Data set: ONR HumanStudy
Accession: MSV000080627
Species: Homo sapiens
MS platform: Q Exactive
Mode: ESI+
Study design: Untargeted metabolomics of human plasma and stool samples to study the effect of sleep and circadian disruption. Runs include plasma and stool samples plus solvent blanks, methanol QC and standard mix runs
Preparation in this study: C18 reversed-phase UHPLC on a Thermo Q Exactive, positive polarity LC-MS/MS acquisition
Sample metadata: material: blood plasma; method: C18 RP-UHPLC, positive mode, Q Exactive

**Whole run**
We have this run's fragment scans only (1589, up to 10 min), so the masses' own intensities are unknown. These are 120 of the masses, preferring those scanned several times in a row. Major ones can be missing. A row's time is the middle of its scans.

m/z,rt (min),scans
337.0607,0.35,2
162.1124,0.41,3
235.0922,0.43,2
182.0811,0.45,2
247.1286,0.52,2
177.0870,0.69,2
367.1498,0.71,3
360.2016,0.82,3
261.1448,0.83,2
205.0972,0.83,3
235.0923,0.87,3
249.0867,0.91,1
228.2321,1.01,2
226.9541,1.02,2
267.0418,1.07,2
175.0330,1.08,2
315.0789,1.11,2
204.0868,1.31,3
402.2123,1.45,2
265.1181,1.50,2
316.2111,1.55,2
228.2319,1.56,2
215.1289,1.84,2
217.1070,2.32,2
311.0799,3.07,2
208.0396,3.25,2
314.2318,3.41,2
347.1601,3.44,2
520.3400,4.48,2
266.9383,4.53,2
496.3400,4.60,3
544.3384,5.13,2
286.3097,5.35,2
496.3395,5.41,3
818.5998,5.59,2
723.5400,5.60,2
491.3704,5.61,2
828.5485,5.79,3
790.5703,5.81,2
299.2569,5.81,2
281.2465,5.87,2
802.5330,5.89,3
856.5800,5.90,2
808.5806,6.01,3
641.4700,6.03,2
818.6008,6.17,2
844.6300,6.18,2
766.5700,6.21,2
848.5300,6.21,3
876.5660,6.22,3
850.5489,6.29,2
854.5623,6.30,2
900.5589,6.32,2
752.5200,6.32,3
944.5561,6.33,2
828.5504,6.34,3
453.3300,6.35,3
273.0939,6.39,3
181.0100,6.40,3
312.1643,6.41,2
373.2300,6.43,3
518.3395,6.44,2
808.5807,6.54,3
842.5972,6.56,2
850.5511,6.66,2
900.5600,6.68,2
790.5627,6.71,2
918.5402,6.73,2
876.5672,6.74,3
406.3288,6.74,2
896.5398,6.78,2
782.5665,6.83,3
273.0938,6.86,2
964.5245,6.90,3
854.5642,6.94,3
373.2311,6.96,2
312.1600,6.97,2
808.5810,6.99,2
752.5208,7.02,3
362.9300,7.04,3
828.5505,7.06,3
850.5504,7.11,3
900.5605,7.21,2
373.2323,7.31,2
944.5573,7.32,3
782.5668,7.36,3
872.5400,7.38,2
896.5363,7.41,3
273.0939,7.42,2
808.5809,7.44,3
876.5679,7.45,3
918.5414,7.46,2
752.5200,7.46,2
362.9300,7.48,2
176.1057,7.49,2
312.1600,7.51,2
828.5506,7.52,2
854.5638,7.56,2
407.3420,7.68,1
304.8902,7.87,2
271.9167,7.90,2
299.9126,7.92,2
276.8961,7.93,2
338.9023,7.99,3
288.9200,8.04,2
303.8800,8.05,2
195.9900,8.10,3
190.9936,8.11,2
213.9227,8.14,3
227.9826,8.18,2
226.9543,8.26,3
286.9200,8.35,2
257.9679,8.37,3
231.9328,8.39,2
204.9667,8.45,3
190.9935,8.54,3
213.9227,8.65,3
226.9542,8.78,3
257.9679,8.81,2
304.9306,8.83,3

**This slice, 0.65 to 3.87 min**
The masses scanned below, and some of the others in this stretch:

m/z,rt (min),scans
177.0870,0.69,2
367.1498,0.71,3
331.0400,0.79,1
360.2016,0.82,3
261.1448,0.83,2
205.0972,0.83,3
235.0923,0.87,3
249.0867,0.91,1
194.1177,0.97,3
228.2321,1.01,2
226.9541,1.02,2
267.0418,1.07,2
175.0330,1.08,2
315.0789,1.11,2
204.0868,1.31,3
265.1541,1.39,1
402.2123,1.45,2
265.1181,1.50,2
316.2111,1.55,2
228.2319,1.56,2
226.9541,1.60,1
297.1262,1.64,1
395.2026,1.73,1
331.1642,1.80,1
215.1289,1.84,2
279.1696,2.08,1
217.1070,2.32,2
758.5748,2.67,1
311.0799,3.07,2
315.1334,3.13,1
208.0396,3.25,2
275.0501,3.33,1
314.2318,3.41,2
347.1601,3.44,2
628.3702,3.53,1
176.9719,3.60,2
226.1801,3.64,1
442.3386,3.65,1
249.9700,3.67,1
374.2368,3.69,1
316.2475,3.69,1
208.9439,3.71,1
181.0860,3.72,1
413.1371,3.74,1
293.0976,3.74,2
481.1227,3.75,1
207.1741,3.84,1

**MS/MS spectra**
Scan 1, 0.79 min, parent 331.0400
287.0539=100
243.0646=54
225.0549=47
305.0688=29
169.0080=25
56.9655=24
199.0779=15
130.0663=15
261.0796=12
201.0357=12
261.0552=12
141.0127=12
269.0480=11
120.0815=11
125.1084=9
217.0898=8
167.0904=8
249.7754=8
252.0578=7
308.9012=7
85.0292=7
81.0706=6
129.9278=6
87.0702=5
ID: Small ions: 120.0815 C8H10N+, 85.0292 C4H5O2+, 81.0706 C6H9+. No formula scored well. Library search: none.

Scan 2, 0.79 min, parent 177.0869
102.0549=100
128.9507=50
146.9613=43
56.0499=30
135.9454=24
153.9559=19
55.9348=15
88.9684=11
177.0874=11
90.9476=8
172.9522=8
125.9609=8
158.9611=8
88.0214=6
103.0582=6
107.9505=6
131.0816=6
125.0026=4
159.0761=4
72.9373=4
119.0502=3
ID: [M+H]+ of C6H12N2O4; best candidate, uncertain: Ethylenediaminediacetic acid, O=C(O)CNCCNCC(=O)O. Much of the strong signal is not assigned to this ion.

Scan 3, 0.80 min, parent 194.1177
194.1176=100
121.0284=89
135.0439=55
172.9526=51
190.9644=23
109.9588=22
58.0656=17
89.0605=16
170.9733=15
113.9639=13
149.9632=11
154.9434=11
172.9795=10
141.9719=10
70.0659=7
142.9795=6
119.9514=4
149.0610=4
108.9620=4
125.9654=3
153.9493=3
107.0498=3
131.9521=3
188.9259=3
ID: Tentative composition C11H16NO2+.
Peak formulas, by exact mass: 58.0656 = C3H8N+; 70.0659 = C4H8N+; 121.0284 = C7H5O2+ (loss of C4H11N); 135.0439 = C8H7O2+ (loss of C3H9N); 194.1176 = precursor

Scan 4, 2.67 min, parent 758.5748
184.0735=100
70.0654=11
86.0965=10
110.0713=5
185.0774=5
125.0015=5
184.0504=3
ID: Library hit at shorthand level: PC 34:2 | C42H80NO8P | [M+H]+.
Peak formulas, by exact mass: 86.0965 = C5H12N+; 184.0735 = C5H15NO4P+

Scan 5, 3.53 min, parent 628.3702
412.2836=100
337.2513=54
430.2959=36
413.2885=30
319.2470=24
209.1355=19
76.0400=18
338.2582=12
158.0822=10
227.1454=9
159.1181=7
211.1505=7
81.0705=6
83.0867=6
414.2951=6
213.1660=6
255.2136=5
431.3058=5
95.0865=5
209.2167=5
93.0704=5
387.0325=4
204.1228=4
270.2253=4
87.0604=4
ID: Likely formula C32H53NO11 ([M+H]+, ion C32H54NO11+).
Peak formulas, by exact mass: 76.0400 = C2H6NO2+; 81.0705 = C6H9+; 93.0704 = C7H9+; 95.0865 = C7H11+; 158.0822 = C7H12NO3+; 319.2470 = C17H35O5+; 337.2513 = C24H33O+; 338.2582 = C24H34O+•; 412.2836 = C23H40O6+•; 430.2959 = C26H40NO4+
Structure candidates for C32H53NO11 [M+H]+, most likely first: CC(CCC(=O)NCC(=O)O)C1CCC2C3C(O)CC4CC(OC5OC(CO)C(O)C(O)C5O)CCC4(C)C3CC(O)C12C (in silico), p=0.18; something else, p=0.82

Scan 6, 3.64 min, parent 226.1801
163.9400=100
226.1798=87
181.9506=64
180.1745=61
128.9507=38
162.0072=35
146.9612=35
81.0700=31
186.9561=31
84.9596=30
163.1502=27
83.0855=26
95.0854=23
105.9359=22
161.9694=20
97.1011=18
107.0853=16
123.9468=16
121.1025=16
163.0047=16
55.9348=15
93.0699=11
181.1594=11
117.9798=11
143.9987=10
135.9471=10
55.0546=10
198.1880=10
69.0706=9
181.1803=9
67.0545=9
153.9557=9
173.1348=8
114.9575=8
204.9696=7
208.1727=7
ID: Ion formula C13H24NO2+; adduct and structure open. This scan alone may not settle the call. Much of the strong signal is not assigned to this ion.

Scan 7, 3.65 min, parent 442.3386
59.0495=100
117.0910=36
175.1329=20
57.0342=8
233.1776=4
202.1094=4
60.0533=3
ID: [M+NH4]+ of C21H44O8, probably PPG (7), CC(O)COC(C)COC(C)COC(C)COC(C)COC(C)COC(C)CO. Class: Organooxygen compounds.
Peak formulas, by exact mass: 57.0342 = C3H5O+; 59.0495 = C3H7O+; 117.0910 = C6H13O2+; 175.1329 = C9H19O3+
Structure candidates for C21H44O8 [M+NH4]+, most likely first: PPG (7), CC(O)COC(C)COC(C)COC(C)COC(C)COC(C)COC(C)CO, p=0.85; CC(O)COCC(C)OCC(C)OCC(C)OCC(C)OCC(C)OCC(C)O, p=0.03; something else, p=0.12

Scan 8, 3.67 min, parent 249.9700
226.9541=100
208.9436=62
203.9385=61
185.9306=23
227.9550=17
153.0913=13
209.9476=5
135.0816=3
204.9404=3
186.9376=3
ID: Reads as inorganic or metal-containing ion.

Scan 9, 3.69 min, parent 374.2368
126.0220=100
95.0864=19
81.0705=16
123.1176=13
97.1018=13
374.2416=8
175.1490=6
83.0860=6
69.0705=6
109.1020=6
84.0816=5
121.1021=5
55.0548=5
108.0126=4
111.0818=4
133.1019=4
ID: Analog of FA 13:1 amide of taurine; mass difference +54.0470, +C4H6. Ion C19H36NO4S+, neutral C19H35NO4S. The link is tentative.
Peak formulas, by exact mass: 55.0548 = C4H7+; 69.0705 = C5H9+; 81.0705 = C6H9+; 83.0860 = C6H11+; 95.0864 = C7H11+; 97.1018 = C7H13+; 109.1020 = C8H13+; 121.1021 = C9H13+; 123.1176 = C9H15+; 126.0220 = C2H8NO3S+; 133.1019 = C10H13+; 175.1490 = C13H19+

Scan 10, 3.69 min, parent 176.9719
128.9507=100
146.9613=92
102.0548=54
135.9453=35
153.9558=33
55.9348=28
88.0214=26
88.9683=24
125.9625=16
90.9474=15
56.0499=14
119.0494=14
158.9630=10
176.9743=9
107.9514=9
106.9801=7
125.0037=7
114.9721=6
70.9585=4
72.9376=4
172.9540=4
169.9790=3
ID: Reads as inorganic or metal-containing ion.

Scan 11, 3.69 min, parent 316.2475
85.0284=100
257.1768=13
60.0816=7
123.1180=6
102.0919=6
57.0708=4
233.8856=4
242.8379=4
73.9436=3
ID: acylcarnitine; CAR 10:0; C17H33NO4; [M+H]+.
Peak formulas, by exact mass: 57.0708 = C4H9+; 60.0816 = C3H10N+; 85.0284 = C4H5O2+; 102.0919 = C5H12NO+

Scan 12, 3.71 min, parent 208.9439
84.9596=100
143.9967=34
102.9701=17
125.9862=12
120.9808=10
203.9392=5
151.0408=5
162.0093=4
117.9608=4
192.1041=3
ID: Reads as inorganic or metal-containing ion.

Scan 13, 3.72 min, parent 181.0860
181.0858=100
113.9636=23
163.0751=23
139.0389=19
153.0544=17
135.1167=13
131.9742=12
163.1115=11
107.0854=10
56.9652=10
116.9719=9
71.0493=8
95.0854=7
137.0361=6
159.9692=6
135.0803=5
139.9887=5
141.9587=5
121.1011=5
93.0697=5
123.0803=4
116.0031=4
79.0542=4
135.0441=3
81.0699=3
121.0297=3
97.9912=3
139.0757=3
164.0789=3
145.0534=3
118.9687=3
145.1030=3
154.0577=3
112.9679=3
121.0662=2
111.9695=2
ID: Ion formula C10H13O3+; adduct and structure open.

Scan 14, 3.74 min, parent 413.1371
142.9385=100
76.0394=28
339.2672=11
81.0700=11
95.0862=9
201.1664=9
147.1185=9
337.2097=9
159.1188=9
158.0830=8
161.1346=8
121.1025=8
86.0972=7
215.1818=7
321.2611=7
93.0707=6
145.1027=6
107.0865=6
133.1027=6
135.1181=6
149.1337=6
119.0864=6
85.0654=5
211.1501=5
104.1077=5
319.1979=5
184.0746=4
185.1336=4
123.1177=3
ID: Small ions: 119.0864 C9H11+, 107.0865 C8H11+, 95.0862 C7H11+, 93.0707 C7H9+, 86.0972 C5H12N+, 85.0654 C5H9O+, 81.0700 C6H9+, 76.0394 C2H6NO2+. No formula scored well. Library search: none.

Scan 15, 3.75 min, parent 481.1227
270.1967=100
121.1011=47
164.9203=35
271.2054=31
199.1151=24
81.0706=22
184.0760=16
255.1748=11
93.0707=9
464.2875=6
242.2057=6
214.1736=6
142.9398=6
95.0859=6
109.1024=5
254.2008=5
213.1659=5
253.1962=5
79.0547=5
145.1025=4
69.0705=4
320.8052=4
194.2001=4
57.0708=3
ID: Small ions: 121.1011 C9H13+, 95.0859 C7H11+, 93.0707 C7H9+, 81.0706 C6H9+. Formula candidates: C22H27Cl2N4O2S+ 0.11. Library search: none.

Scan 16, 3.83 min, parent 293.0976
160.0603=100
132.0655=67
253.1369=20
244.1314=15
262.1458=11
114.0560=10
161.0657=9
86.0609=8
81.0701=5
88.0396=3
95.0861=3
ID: [M+H]+ of C10H16N2O8, probably EDTA, O=C(O)CN(CCN(CC(=O)O)CC(=O)O)CC(=O)O.
Peak formulas, by exact mass: 81.0701 = C6H9+; 86.0609 = C4H8NO+; 114.0560 = C5H8NO2+; 132.0655 = C5H10NO3+; 160.0603 = C6H10NO4+ (piece *CCN(CC(=O)O)CC(=O)O)
Structure candidates for C10H16N2O8 [M+H]+, most likely first: EDTA, O=C(O)CN(CCN(CC(=O)O)CC(=O)O)CC(=O)O, p=0.89; something else, p=0.11

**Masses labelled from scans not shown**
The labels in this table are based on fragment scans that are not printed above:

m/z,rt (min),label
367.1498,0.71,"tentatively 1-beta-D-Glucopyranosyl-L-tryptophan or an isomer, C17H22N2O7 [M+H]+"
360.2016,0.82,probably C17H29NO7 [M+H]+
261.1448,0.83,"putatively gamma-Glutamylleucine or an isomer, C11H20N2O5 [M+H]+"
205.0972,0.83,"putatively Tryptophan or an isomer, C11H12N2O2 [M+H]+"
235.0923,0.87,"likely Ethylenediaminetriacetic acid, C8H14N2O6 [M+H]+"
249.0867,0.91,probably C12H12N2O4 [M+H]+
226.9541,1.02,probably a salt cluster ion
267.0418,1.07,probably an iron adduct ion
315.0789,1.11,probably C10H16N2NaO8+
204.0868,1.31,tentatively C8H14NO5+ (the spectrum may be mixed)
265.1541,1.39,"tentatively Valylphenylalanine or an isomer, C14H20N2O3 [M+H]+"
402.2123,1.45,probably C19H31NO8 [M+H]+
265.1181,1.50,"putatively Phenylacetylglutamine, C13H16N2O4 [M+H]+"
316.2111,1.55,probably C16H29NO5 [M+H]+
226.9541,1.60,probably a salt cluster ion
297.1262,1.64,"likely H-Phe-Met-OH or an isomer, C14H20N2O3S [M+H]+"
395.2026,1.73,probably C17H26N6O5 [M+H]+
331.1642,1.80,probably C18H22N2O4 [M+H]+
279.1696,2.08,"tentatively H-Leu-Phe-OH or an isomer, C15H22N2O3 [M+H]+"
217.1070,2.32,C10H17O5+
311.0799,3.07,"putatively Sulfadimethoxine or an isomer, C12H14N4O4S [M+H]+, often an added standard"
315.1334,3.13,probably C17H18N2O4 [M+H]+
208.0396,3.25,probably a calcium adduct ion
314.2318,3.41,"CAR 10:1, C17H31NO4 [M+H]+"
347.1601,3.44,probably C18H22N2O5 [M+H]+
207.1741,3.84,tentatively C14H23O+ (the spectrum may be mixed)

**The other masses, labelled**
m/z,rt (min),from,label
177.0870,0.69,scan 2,"tentatively Ethylenediaminediacetic acid, C6H12N2O4 [M+H]+ (the spectrum may be mixed)"
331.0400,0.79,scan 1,unlabelled
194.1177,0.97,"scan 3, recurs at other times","tentatively C11H16NO2+ (perhaps background, or a peak's tail)"
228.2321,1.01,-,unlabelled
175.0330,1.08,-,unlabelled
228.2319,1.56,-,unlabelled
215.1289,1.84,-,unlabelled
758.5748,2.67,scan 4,"putatively PC 34:2, C42H80NO8P [M+H]+"
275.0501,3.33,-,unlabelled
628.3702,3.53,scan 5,probably C32H53NO11 [M+H]+
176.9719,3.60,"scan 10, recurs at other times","probably an inorganic or metal-containing ion (perhaps background, or a peak's tail)"
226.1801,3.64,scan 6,probably C13H24NO2+ (the spectrum may be mixed)
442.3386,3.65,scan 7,"likely PPG (7), C21H44O8 [M+NH4]+, usually a lab contaminant"
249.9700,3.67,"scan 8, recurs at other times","probably an inorganic or metal-containing ion (perhaps background, or a peak's tail)"
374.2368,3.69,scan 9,C19H36NO4S+
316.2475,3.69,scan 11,"CAR 10:0, C17H33NO4 [M+H]+"
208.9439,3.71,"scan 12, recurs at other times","probably an inorganic or metal-containing ion (perhaps background, or a peak's tail)"
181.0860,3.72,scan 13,probably C10H13O3+
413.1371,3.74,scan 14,unlabelled
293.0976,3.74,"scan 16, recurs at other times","likely EDTA, C10H16N2O8 [M+H]+, usually a lab contaminant (perhaps background, or a peak's tail)"
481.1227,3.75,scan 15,unlabelled